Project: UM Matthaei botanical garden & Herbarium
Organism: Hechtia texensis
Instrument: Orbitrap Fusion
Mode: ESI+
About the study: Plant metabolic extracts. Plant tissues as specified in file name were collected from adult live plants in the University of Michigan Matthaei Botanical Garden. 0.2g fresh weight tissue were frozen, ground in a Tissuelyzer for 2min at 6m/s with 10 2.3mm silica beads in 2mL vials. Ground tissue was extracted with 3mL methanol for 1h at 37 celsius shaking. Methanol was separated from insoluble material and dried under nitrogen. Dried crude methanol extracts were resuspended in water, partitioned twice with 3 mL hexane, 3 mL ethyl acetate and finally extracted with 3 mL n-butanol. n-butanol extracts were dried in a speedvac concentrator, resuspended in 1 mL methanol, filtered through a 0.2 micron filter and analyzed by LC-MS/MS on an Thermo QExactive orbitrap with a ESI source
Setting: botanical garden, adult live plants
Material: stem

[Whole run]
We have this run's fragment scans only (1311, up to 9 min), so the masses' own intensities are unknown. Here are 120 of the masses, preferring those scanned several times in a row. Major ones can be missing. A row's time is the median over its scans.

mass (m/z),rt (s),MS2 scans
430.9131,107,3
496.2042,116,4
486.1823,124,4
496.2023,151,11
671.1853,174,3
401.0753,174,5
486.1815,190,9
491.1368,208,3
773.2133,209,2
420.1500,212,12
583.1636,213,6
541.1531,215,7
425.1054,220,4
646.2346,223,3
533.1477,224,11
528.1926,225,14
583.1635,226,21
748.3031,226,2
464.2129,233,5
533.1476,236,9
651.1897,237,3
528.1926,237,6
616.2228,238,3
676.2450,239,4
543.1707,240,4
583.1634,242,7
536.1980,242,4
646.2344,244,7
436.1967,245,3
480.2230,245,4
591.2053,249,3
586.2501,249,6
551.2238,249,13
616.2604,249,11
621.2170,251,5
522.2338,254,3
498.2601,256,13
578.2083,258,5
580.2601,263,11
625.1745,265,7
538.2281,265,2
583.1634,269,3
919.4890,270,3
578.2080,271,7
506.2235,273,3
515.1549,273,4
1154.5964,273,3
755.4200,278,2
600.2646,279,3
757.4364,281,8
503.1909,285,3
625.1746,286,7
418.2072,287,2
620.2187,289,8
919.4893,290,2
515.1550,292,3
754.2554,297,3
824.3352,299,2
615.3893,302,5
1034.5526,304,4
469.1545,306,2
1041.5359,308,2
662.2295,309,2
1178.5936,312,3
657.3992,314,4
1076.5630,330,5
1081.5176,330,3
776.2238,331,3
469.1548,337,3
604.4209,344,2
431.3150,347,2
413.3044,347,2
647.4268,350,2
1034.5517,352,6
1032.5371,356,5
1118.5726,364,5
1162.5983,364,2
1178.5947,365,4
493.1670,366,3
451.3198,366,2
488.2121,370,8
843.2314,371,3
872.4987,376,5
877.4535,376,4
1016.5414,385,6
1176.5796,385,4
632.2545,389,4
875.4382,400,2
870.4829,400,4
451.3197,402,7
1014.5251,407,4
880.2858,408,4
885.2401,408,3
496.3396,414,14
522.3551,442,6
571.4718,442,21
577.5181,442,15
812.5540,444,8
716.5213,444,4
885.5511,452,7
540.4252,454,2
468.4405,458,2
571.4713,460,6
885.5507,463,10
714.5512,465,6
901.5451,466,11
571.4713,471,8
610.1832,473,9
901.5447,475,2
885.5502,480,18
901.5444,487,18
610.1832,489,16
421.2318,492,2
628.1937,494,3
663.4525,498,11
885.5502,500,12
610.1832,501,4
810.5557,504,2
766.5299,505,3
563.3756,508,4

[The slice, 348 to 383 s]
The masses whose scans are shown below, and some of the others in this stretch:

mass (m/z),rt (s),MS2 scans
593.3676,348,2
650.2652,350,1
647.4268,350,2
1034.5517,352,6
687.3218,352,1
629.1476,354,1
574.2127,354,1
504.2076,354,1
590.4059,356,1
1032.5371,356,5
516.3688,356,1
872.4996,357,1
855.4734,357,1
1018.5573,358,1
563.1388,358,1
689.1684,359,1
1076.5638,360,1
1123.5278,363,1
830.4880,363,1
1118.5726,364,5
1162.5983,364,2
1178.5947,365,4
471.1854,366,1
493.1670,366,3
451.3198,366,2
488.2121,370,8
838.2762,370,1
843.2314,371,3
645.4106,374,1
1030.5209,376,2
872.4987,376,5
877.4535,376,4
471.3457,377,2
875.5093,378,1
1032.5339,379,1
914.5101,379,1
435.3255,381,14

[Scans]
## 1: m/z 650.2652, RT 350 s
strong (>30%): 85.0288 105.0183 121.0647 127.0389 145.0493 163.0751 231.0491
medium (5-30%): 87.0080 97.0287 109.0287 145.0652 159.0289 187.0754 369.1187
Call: Tentative composition C28H44NO16+.
Annotated peaks: 85.0288 C4H5O2+; 87.0080 C3H3O3+; 97.0287 C5H5O2+; 105.0183 C3H5O4+; 109.0287 C6H5O2+; 121.0647 C8H9O+; 127.0389 C6H7O3+; 145.0493 C6H9O4+; 145.0652 C10H9O+; 159.0289 C6H7O5+; 163.0751 C10H11O2+; 187.0754 C12H11O2+; 231.0491 C9H11O7+; 369.1187 C17H21O9+

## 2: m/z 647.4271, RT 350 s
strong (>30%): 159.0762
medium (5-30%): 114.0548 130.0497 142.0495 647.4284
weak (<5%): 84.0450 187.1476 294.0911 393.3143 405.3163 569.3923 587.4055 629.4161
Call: Tentative composition C36H59N2O8+. Likely class: Carboxylic acids and derivatives.
Annotated peaks: 114.0548 C5H8NO2+; 130.0497 C5H8NO3+; 142.0495 C6H8NO3+; 159.0762 C6H11N2O3+; 647.4284 C36H59N2O8+ (precursor)

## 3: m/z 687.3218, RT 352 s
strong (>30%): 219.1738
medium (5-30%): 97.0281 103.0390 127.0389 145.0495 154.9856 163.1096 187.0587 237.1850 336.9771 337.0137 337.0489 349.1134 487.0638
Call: Tentative composition C33H51O15+.
Annotated peaks: 97.0281 C5H5O2+; 103.0390 C4H7O3+; 127.0389 C6H7O3+; 145.0495 C6H9O4+; 219.1738 C15H23O+; 237.1850 C15H25O2+; 349.1134 C14H21O10+

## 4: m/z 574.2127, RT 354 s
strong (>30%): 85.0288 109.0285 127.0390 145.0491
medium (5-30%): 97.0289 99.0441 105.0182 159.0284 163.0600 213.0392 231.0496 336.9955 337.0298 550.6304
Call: Likely formula C25H32O14 ([M+NH4]+, ion C25H36NO14+).
Annotated peaks: 85.0288 C4H5O2+; 97.0289 C5H5O2+; 99.0441 C5H7O2+; 105.0182 C3H5O4+; 109.0285 C6H5O2+; 127.0390 C6H7O3+; 145.0491 C6H9O4+; 159.0284 C6H7O5+; 163.0600 C6H11O5+; 213.0392 C9H9O6+; 231.0496 C9H11O7+

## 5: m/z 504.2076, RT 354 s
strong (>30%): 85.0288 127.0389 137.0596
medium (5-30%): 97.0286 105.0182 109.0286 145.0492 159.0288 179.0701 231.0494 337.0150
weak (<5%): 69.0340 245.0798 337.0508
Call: Likely formula C22H30O12 ([M+NH4]+, ion C22H34NO12+).
Annotated peaks: 85.0288 C4H5O2+; 97.0286 C5H5O2+; 105.0182 C3H5O4+; 109.0286 C6H5O2+; 127.0389 C6H7O3+; 137.0596 C8H9O2+; 145.0492 C6H9O4+; 159.0288 C6H7O5+; 179.0701 C10H11O3+; 231.0494 C9H11O7+; 245.0798 C14H13O4+

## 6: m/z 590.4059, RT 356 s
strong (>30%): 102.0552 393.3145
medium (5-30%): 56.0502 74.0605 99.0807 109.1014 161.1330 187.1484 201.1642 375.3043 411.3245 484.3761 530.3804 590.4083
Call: Likely formula C34H55NO7 ([M+H]+, ion C34H56NO7+).
Annotated peaks: 56.0502 C3H6N+; 74.0605 C3H8NO+; 99.0807 C6H11O+; 102.0552 C4H8NO2+; 109.1014 C8H13+; 161.1330 C12H17+; 187.1484 C14H19+; 201.1642 C15H21+; 393.3145 C28H41O+; 411.3245 C28H43O2+; 590.4083 C34H56NO7+ (precursor)

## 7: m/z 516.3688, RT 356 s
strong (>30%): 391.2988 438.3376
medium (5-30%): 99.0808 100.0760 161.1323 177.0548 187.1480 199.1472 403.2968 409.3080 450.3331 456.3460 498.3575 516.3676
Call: Likely formula C31H49NO5 ([M+H]+, ion C31H50NO5+).
Annotated peaks: 99.0808 C6H11O+; 100.0760 C5H10NO+; 161.1323 C12H17+; 177.0548 C10H9O3+; 187.1480 C14H19+; 199.1472 C15H19+; 391.2988 C28H39O+; 438.3376 C29H44NO2+; 450.3331 C27H46O5+•; 456.3460 C29H46NO3+; 498.3575 C31H48NO4+; 516.3676 C31H50NO5+ (precursor)

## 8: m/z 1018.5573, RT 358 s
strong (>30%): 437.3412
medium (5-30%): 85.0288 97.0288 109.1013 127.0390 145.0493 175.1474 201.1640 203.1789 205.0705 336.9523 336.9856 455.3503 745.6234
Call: Likely formula C50H80O20 ([M+NH4]+, ion C50H84NO20+). Likely class: Prenol lipids.
Structure candidates for C50H80O20 [M+NH4]+, most likely first: CC(=O)OCC1OC(OC2CCC3(C)C(CCC4(C)C3CC=C3C5CC(C)(C)CCC5(C(=O)OC5OC(CO)C(O)C(O)C5O)C(O)CC34C)C2(C)C)C(OC2OC(CO)C(O)C(O)C2O)C(O)C1O (in silico), p=0.05; CC(=O)OCC1OC(OC(=O)C23CCC(C)(C)CC2C2=CCC4C5(C)CCC(OC6OC(COC7OC(CO)C(O)C(O)C7O)C(O)C(O)C6O)C(C)(C)C5CCC4(C)C2(C)CC3O)C(O)C(O)C1O (in silico), p=0.05; CC(=O)OCC1OC(OC2CCC3(C)C(CCC4(C)C3CC=C3C5CC(C)(C)CCC5(C(=O)OC5OC(COC6OC(CO)C(O)C(O)C6O)C(O)C(O)C5O)C(O)CC34C)C2(C)C)C(O)C(O)C1O (in silico), p=0.05; CC(=O)OCC1OC(OC(=O)C23CCC(C)(C)CC2C2=CCC4C5(C)CCC(OC6OC(CO)C(O)C(O)C6O)C(C)(C)C5CCC4(C)C2(C)CC3O)C(OC2OC(CO)C(O)C(O)C2O)C(O)C1O (in silico), p=0.03; not listed, p=0.82
Annotated peaks: 85.0288 C4H5O2+; 97.0288 C5H5O2+; 109.1013 C8H13+; 127.0390 C6H7O3+; 145.0493 C6H9O4+; 175.1474 C13H19+; 201.1640 C15H21+; 203.1789 C15H23+; 205.0705 C8H13O6+; 437.3412 C30H45O2+; 455.3503 C30H47O3+

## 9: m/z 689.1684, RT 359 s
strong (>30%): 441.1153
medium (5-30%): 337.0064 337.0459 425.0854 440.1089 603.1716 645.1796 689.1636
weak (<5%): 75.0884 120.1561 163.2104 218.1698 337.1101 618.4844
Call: Tentative composition C30H34NaO17+.
Annotated peaks: 337.1101 C11H22NaO10+; 441.1153 C21H22NaO9+; 645.1796 C29H34NaO15+; 689.1636 C30H34NaO17+ (precursor)

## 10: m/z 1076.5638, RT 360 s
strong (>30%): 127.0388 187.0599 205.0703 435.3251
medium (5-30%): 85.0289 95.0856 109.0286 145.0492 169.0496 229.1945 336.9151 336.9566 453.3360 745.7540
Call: The ion is C52H86NO22+.
Annotated peaks: 85.0289 C4H5O2+; 95.0856 C7H11+; 109.0286 C6H5O2+; 127.0388 C6H7O3+; 145.0492 C6H9O4+; 169.0496 C8H9O4+; 187.0599 C8H11O5+; 205.0703 C8H13O6+; 229.1945 C17H25+; 435.3251 C30H43O2+; 453.3360 C30H45O3+

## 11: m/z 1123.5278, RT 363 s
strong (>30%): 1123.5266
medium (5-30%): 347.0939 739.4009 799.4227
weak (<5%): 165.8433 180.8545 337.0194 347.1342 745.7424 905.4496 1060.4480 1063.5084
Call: The ion is C54H84NaO23+. Likely class: Prenol lipids.
Annotated peaks: 337.0194 C14H9O10+; 347.0939 C12H20NaO10+; 347.1342 C15H23O9+; 739.4009 C40H60NaO11+; 799.4227 C42H64NaO13+; 1063.5084 C52H80NaO21+; 1123.5266 C54H84NaO23+ (precursor)

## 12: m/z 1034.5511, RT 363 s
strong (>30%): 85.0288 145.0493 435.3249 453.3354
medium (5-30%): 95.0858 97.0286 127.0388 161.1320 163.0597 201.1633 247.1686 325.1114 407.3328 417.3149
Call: Likely formula C50H80O21 ([M+NH4]+, ion C50H84NO21+).
Annotated peaks: 85.0288 C4H5O2+; 95.0858 C7H11+; 97.0286 C5H5O2+; 127.0388 C6H7O3+; 145.0493 C6H9O4+; 161.1320 C12H17+; 163.0597 C6H11O5+; 201.1633 C15H21+; 247.1686 C16H23O2+; 325.1114 C22H15NO2+•; 407.3328 C29H43O+; 417.3149 C30H41O+; 435.3249 C30H43O2+; 453.3354 C30H45O3+

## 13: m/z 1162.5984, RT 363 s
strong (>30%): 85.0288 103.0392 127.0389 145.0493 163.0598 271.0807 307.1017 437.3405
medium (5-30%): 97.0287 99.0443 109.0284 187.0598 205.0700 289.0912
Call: Likely formula C56H88O24 ([M+NH4]+, ion C56H92NO24+). Likely class: Prenol lipids.
Annotated peaks: 85.0288 C4H5O2+; 97.0287 C5H5O2+; 99.0443 C5H7O2+; 103.0392 C4H7O3+; 109.0284 C6H5O2+; 127.0389 C6H7O3+; 145.0493 C6H9O4+; 163.0598 C6H11O5+; 187.0598 C8H11O5+; 205.0700 C8H13O6+; 271.0807 C12H15O7+; 289.0912 C12H17O8+; 307.1017 C12H19O9+; 437.3405 C30H45O2+

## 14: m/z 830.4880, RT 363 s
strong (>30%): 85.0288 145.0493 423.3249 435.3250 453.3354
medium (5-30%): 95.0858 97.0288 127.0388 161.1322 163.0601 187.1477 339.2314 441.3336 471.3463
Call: Likely formula C42H68O15 ([M+NH4]+, ion C42H72NO15+).
Annotated peaks: 85.0288 C4H5O2+; 95.0858 C7H11+; 97.0288 C5H5O2+; 127.0388 C6H7O3+; 145.0493 C6H9O4+; 161.1322 C12H17+; 163.0601 C6H11O5+; 187.1477 C14H19+; 339.2314 C23H31O2+; 423.3249 C29H43O2+; 435.3250 C30H43O2+; 453.3354 C30H45O3+; 471.3463 C30H47O4+

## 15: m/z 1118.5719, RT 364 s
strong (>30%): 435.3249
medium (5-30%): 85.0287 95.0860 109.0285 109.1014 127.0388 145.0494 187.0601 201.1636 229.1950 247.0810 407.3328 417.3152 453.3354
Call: Likely formula C54H84O23 ([M+NH4]+, ion C54H88NO23+).
Annotated peaks: 85.0287 C4H5O2+; 95.0860 C7H11+; 109.0285 C6H5O2+; 109.1014 C8H13+; 127.0388 C6H7O3+; 145.0494 C6H9O4+; 187.0601 C8H11O5+; 201.1636 C15H21+; 229.1950 C17H25+; 247.0810 C10H15O7+; 407.3328 C29H43O+; 417.3152 C30H41O+; 435.3249 C30H43O2+; 453.3354 C30H45O3+

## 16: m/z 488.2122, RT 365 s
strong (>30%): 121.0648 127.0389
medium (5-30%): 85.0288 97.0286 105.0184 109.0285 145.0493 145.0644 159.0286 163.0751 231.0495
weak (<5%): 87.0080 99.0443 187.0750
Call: Likely formula C22H30O11 ([M+NH4]+, ion C22H34NO11+).
Annotated peaks: 85.0288 C4H5O2+; 87.0080 C3H3O3+; 97.0286 C5H5O2+; 99.0443 C5H7O2+; 105.0184 C3H5O4+; 109.0285 C6H5O2+; 121.0648 C8H9O+; 127.0389 C6H7O3+; 145.0493 C6H9O4+; 145.0644 C10H9O+; 159.0286 C6H7O5+; 163.0751 C10H11O2+; 187.0750 C12H11O2+; 231.0495 C9H11O7+

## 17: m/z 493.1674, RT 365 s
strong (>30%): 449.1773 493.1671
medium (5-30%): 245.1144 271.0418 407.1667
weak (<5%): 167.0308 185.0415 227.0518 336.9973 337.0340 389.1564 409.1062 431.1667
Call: Elutes with scan 16, and the two masses fit one molecule, C22H30O11, as [M+NH4]+ there and [M+Na]+ here. That would make the ion C22H30NaO11+.
Annotated peaks: 227.0518 C8H12NaO6+; 245.1144 C13H18NaO3+; 271.0418 C9H12NaO8+; 407.1667 C19H28NaO8+; 449.1773 C21H30NaO9+; 493.1671 C22H30NaO11+ (precursor)

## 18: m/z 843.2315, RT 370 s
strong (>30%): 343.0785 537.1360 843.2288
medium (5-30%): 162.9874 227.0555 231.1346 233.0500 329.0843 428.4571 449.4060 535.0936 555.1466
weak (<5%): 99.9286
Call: Likely formula C38H44O20 ([M+Na]+, ion C38H44NaO20+). Likely class: Carboxylic acids and derivatives.
Structure candidates for C38H44O20 [M+Na]+, most likely first: Smiglaside C (Not validated), COc1cc(C=CC(=O)OCC2OC(CO)(OC3OC(COC(C)=O)C(OC(C)=O)C(O)C3OC(C)=O)C(OC(=O)C=Cc3ccc(O)c(OC)c3)C2O)ccc1O, p=0.23; COc1cc(C=CC(=O)OCC2OC(CO)(OC3OC(COC(C)=O)C(O)C(OC(C)=O)C3OC(C)=O)C(OC(=O)C=Cc3ccc(O)c(OC)c3)C2O)ccc1O (in silico), p=0.03; not listed, p=0.74
Annotated peaks: 162.9874 C4H3O7+; 227.0555 C10H11O6+; 231.1346 C13H20NaO2+; 329.0843 C12H18NaO9+; 343.0785 C16H16NaO7+; 537.1360 C26H26NaO11+; 555.1466 C26H28NaO12+; 843.2288 C38H44NaO20+ (precursor)

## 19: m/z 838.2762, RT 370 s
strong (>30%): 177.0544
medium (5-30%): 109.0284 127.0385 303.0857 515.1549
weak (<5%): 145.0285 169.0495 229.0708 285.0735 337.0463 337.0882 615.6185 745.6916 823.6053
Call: Appears at about the same time as scan 18, and the two masses fit one molecule, C38H44O20, as [M+Na]+ there and [M+NH4]+ here. Smiglaside C (Not validated), COc1cc(C=CC(=O)OCC2OC(CO)(OC3OC(COC(C)=O)C(OC(C)=O)C(O)C3OC(C)=O)C(OC(=O)C=Cc3ccc(O)c(OC)c3)C2O)ccc1O or a close isomer (C38H44O20, [M+NH4]+). Likely class: Carboxylic acids and derivatives.
Structure candidates for C38H44O20 [M+NH4]+, most likely first: Smiglaside C (Not validated), COc1cc(C=CC(=O)OCC2OC(CO)(OC3OC(COC(C)=O)C(OC(C)=O)C(O)C3OC(C)=O)C(OC(=O)C=Cc3ccc(O)c(OC)c3)C2O)ccc1O, p=0.35; COc1cc(C=CC(=O)OCC2OC(COC(C)=O)(OC3OC(COC(C)=O)C(O)C(O)C3O)C(OC(=O)C=Cc3ccc(O)c(OC)c3)C2OC(C)=O)ccc1O, p=0.03; not listed, p=0.62
Annotated peaks: 109.0284 C6H5O2+; 127.0385 C6H7O3+; 177.0544 C10H9O3+; 303.0857 C16H15O6+; 515.1549 C26H27O11+

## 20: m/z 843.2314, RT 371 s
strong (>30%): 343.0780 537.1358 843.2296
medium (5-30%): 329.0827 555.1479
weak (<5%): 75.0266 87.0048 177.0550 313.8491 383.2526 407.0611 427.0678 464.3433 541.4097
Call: Appears at about the same time as scan 19, and together they fit one molecule, C38H44O20, as [M+NH4]+ there and [M+Na]+ here. Smiglaside C (Not validated), COc1cc(C=CC(=O)OCC2OC(CO)(OC3OC(COC(C)=O)C(OC(C)=O)C(O)C3OC(C)=O)C(OC(=O)C=Cc3ccc(O)c(OC)c3)C2O)ccc1O or a close isomer (C38H44O20, [M+Na]+). Likely class: Carboxylic acids and derivatives.
Structure candidates for C38H44O20 [M+Na]+, most likely first: Smiglaside C (Not validated), COc1cc(C=CC(=O)OCC2OC(CO)(OC3OC(COC(C)=O)C(OC(C)=O)C(O)C3OC(C)=O)C(OC(=O)C=Cc3ccc(O)c(OC)c3)C2O)ccc1O, p=0.41; COc1cc(C=CC(=O)OCC2OC(COC(C)=O)(OC3OC(COC(C)=O)C(O)C(O)C3OC(C)=O)C(OC(=O)C=Cc3ccc(O)c(OC)c3)C2O)ccc1O, p=0.04; not listed, p=0.55
Annotated peaks: 177.0550 C10H9O3+; 329.0827 C21H13O4+; 343.0780 C16H16NaO7+; 407.0611 C18H15O11+; 537.1358 C26H26NaO11+; 843.2296 C38H44NaO20+ (precursor)

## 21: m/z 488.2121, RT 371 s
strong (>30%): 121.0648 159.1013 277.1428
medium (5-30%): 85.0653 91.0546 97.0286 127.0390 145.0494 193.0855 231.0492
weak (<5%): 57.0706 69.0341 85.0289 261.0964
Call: Tentative composition C22H34NO11+.
Annotated peaks: 85.0653 C5H9O+; 91.0546 C7H7+; 97.0286 C5H5O2+; 121.0648 C8H9O+; 127.0390 C6H7O3+; 145.0494 C6H9O4+; 159.1013 C8H15O3+; 193.0855 C11H13O3+; 231.0492 C9H11O7+; 277.1428 C16H21O4+

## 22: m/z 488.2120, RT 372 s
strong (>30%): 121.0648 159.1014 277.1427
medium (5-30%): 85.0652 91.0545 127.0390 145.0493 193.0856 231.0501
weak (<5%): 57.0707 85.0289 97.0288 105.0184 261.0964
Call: Tentative composition C22H34NO11+.
Annotated peaks: 57.0707 C4H9+; 85.0289 C4H5O2+; 85.0652 C5H9O+; 91.0545 C7H7+; 97.0288 C5H5O2+; 121.0648 C8H9O+; 127.0390 C6H7O3+; 145.0493 C6H9O4+; 159.1014 C8H15O3+; 193.0856 C11H13O3+; 231.0501 C9H11O7+; 277.1427 C16H21O4+

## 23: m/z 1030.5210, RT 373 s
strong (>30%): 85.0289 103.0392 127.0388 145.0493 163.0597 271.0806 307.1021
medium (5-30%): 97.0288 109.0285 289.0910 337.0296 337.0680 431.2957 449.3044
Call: Likely formula C50H76O21 ([M+NH4]+, ion C50H80NO21+).
Annotated peaks: 85.0289 C4H5O2+; 97.0288 C5H5O2+; 103.0392 C4H7O3+; 109.0285 C6H5O2+; 127.0388 C6H7O3+; 145.0493 C6H9O4+; 163.0597 C6H11O5+; 271.0806 C12H15O7+; 289.0910 C12H17O8+; 307.1021 C12H19O9+; 431.2957 C30H39O2+; 449.3044 C30H41O3+

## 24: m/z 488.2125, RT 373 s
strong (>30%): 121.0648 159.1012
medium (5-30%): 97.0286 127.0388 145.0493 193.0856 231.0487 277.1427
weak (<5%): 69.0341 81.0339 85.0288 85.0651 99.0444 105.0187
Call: Tentative composition C22H34NO11+.
Annotated peaks: 97.0286 C5H5O2+; 121.0648 C8H9O+; 127.0388 C6H7O3+; 145.0493 C6H9O4+; 159.1012 C8H15O3+; 193.0856 C11H13O3+; 277.1427 C16H21O4+

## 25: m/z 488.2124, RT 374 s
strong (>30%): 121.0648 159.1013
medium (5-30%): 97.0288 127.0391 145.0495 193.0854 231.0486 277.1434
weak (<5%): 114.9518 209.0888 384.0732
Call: Tentative composition C22H34NO11+.
Annotated peaks: 97.0288 C5H5O2+; 121.0648 C8H9O+; 127.0391 C6H7O3+; 145.0495 C6H9O4+; 159.1013 C8H15O3+; 193.0854 C11H13O3+; 277.1434 C16H21O4+

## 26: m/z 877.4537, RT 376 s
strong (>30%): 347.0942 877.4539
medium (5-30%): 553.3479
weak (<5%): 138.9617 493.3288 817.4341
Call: Likely formula C44H70O16 ([M+Na]+, ion C44H70NaO16+).
Structure candidates for C44H70O16 [M+Na]+, most likely first: CC(=O)OC1CC2(C)C(CCC3(C)C2C=CC2C4C(O)C(C)(C)CCC4(C(=O)OC4OC(COC5OC(CO)C(O)C(O)C5O)C(O)C(O)C4O)CCC23C)C(C)(C)C1O, p=0.11; not listed, p=0.89
Annotated peaks: 347.0942 C12H20NaO10+; 493.3288 C30H46NaO4+; 553.3479 C32H50NaO6+; 817.4341 C42H66NaO14+; 877.4539 C44H70NaO16+ (precursor)

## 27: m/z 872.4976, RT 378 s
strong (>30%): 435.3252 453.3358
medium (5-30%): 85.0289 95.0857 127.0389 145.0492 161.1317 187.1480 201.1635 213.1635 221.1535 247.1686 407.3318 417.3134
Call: Appears at about the same time as scan 26, and together they fit one molecule, C44H70O16, as [M+Na]+ there and [M+NH4]+ here. That would make the ion C44H74NO16+.
Annotated peaks: 85.0289 C4H5O2+; 95.0857 C7H11+; 127.0389 C6H7O3+; 145.0492 C6H9O4+; 161.1317 C12H17+; 187.1480 C14H19+; 201.1635 C15H21+; 213.1635 C16H21+; 221.1535 C14H21O2+; 247.1686 C16H23O2+; 407.3318 C29H43O+; 417.3134 C30H41O+; 435.3252 C30H43O2+; 453.3358 C30H45O3+

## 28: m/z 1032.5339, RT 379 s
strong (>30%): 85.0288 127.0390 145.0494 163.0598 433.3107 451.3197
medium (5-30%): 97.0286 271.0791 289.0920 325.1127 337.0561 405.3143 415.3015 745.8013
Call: Tentative composition C50H80NO21+. The selected precursor is its M+2 isotope peak.

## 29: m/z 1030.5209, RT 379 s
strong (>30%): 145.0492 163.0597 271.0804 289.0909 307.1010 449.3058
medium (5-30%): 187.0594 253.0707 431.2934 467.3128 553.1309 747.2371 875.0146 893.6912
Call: Tentative composition C50H80NO21+.
Annotated peaks: 145.0492 C6H9O4+; 163.0597 C6H11O5+; 187.0594 C8H11O5+; 253.0707 C12H13O6+; 271.0804 C12H15O7+; 289.0909 C12H17O8+; 307.1010 C12H19O9+; 431.2934 C30H39O2+; 449.3058 C30H41O3+; 747.2371 C32H43O20+

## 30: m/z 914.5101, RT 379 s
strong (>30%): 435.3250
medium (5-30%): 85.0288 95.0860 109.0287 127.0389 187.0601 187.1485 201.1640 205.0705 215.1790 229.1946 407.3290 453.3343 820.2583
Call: Likely formula C46H72O17 ([M+NH4]+, ion C46H76NO17+).
Annotated peaks: 85.0288 C4H5O2+; 95.0860 C7H11+; 109.0287 C6H5O2+; 127.0389 C6H7O3+; 187.0601 C8H11O5+; 187.1485 C14H19+; 201.1640 C15H21+; 205.0705 C8H13O6+; 215.1790 C16H23+; 229.1946 C17H25+; 407.3290 C29H43O+; 435.3250 C30H43O2+; 453.3343 C30H45O3+

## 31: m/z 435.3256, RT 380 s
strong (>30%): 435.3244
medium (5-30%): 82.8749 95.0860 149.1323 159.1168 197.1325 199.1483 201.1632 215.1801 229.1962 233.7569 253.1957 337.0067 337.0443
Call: Tentative composition C30H43O2+.
Annotated peaks: 95.0860 C7H11+; 149.1323 C11H17+; 159.1168 C12H15+; 197.1325 C15H17+; 199.1483 C15H19+; 201.1632 C15H21+; 215.1801 C16H23+; 229.1962 C17H25+; 253.1957 C19H25+; 435.3244 C30H43O2+ (precursor)

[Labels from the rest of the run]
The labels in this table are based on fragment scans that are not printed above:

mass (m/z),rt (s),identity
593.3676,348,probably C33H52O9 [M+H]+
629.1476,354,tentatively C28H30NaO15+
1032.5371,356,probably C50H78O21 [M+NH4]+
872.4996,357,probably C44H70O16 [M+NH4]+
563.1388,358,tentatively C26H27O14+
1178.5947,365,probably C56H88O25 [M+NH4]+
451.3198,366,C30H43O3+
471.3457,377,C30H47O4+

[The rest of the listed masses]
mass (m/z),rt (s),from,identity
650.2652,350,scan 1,tentatively C28H44NO16+
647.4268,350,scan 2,tentatively C36H59N2O8+
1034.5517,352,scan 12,probably C50H80O21 [M+NH4]+
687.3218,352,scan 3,tentatively C33H51O15+
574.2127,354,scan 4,probably C25H32O14 [M+NH4]+
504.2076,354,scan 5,probably C22H30O12 [M+NH4]+
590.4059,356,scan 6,probably C34H55NO7 [M+H]+
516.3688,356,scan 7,probably C31H49NO5 [M+H]+
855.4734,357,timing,probably [M+H]+ of the molecule that gives 872.4996 (C44H70O16)
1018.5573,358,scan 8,probably C50H80O20 [M+NH4]+
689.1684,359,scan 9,tentatively C30H34NaO17+
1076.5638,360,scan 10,C52H86NO22+
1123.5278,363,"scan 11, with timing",probably [M+Na]+ of the molecule that gives 1118.5726 (C54H84O23)
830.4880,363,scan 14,probably C42H68O15 [M+NH4]+
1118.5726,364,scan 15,probably C54H84O23 [M+NH4]+
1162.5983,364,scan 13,probably C56H88O24 [M+NH4]+
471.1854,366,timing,probably [M+H]+ of the molecule that gives 488.2121 (C22H30O11)
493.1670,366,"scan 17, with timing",probably [M+Na]+ of the molecule that gives 488.2121 (C22H30O11)
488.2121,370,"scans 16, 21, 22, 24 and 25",probably C22H30O11 [M+NH4]+
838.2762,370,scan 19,"Smiglaside C (Not validated) or an isomer, C38H44O20 [M+NH4]+"
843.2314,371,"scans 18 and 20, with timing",probably [M+Na]+ of the molecule that gives 838.2762 (Smiglaside C (Not validated) or an isomer)
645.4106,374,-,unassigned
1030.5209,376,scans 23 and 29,probably C50H76O21 [M+NH4]+
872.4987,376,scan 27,probably C44H70O16 [M+NH4]+
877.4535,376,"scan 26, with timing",probably [M+Na]+ of the molecule that gives 872.4987 (C44H70O16)
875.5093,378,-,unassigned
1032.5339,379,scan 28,perhaps an isotope peak of C50H80NO21+
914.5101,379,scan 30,probably C46H72O17 [M+NH4]+
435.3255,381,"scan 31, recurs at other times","tentatively C30H43O2+ (perhaps background, or a peak's tail)"

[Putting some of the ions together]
- At 357 s, 2 masses probably come from one molecule, C44H70O16: 872.4996 [M+NH4]+ and 855.4734 [M+H]+.
- At 364 s, 2 masses probably come from one molecule, C54H84O23: 1118.5726 [M+NH4]+ and 1123.5278 [M+Na]+.
- At 370 s, 3 masses probably come from one molecule, C22H30O11: 488.2121 [M+NH4]+, 471.1854 [M+H]+ and 493.1670 [M+Na]+.
- At 370 s, 2 masses probably come from one molecule, Smiglaside C (Not validated) or an isomer (C38H44O20): 838.2762 [M+NH4]+ and 843.2314 [M+Na]+.
- At 376 s, 2 masses probably come from one molecule, C44H70O16: 872.4987 [M+NH4]+ and 877.4535 [M+Na]+.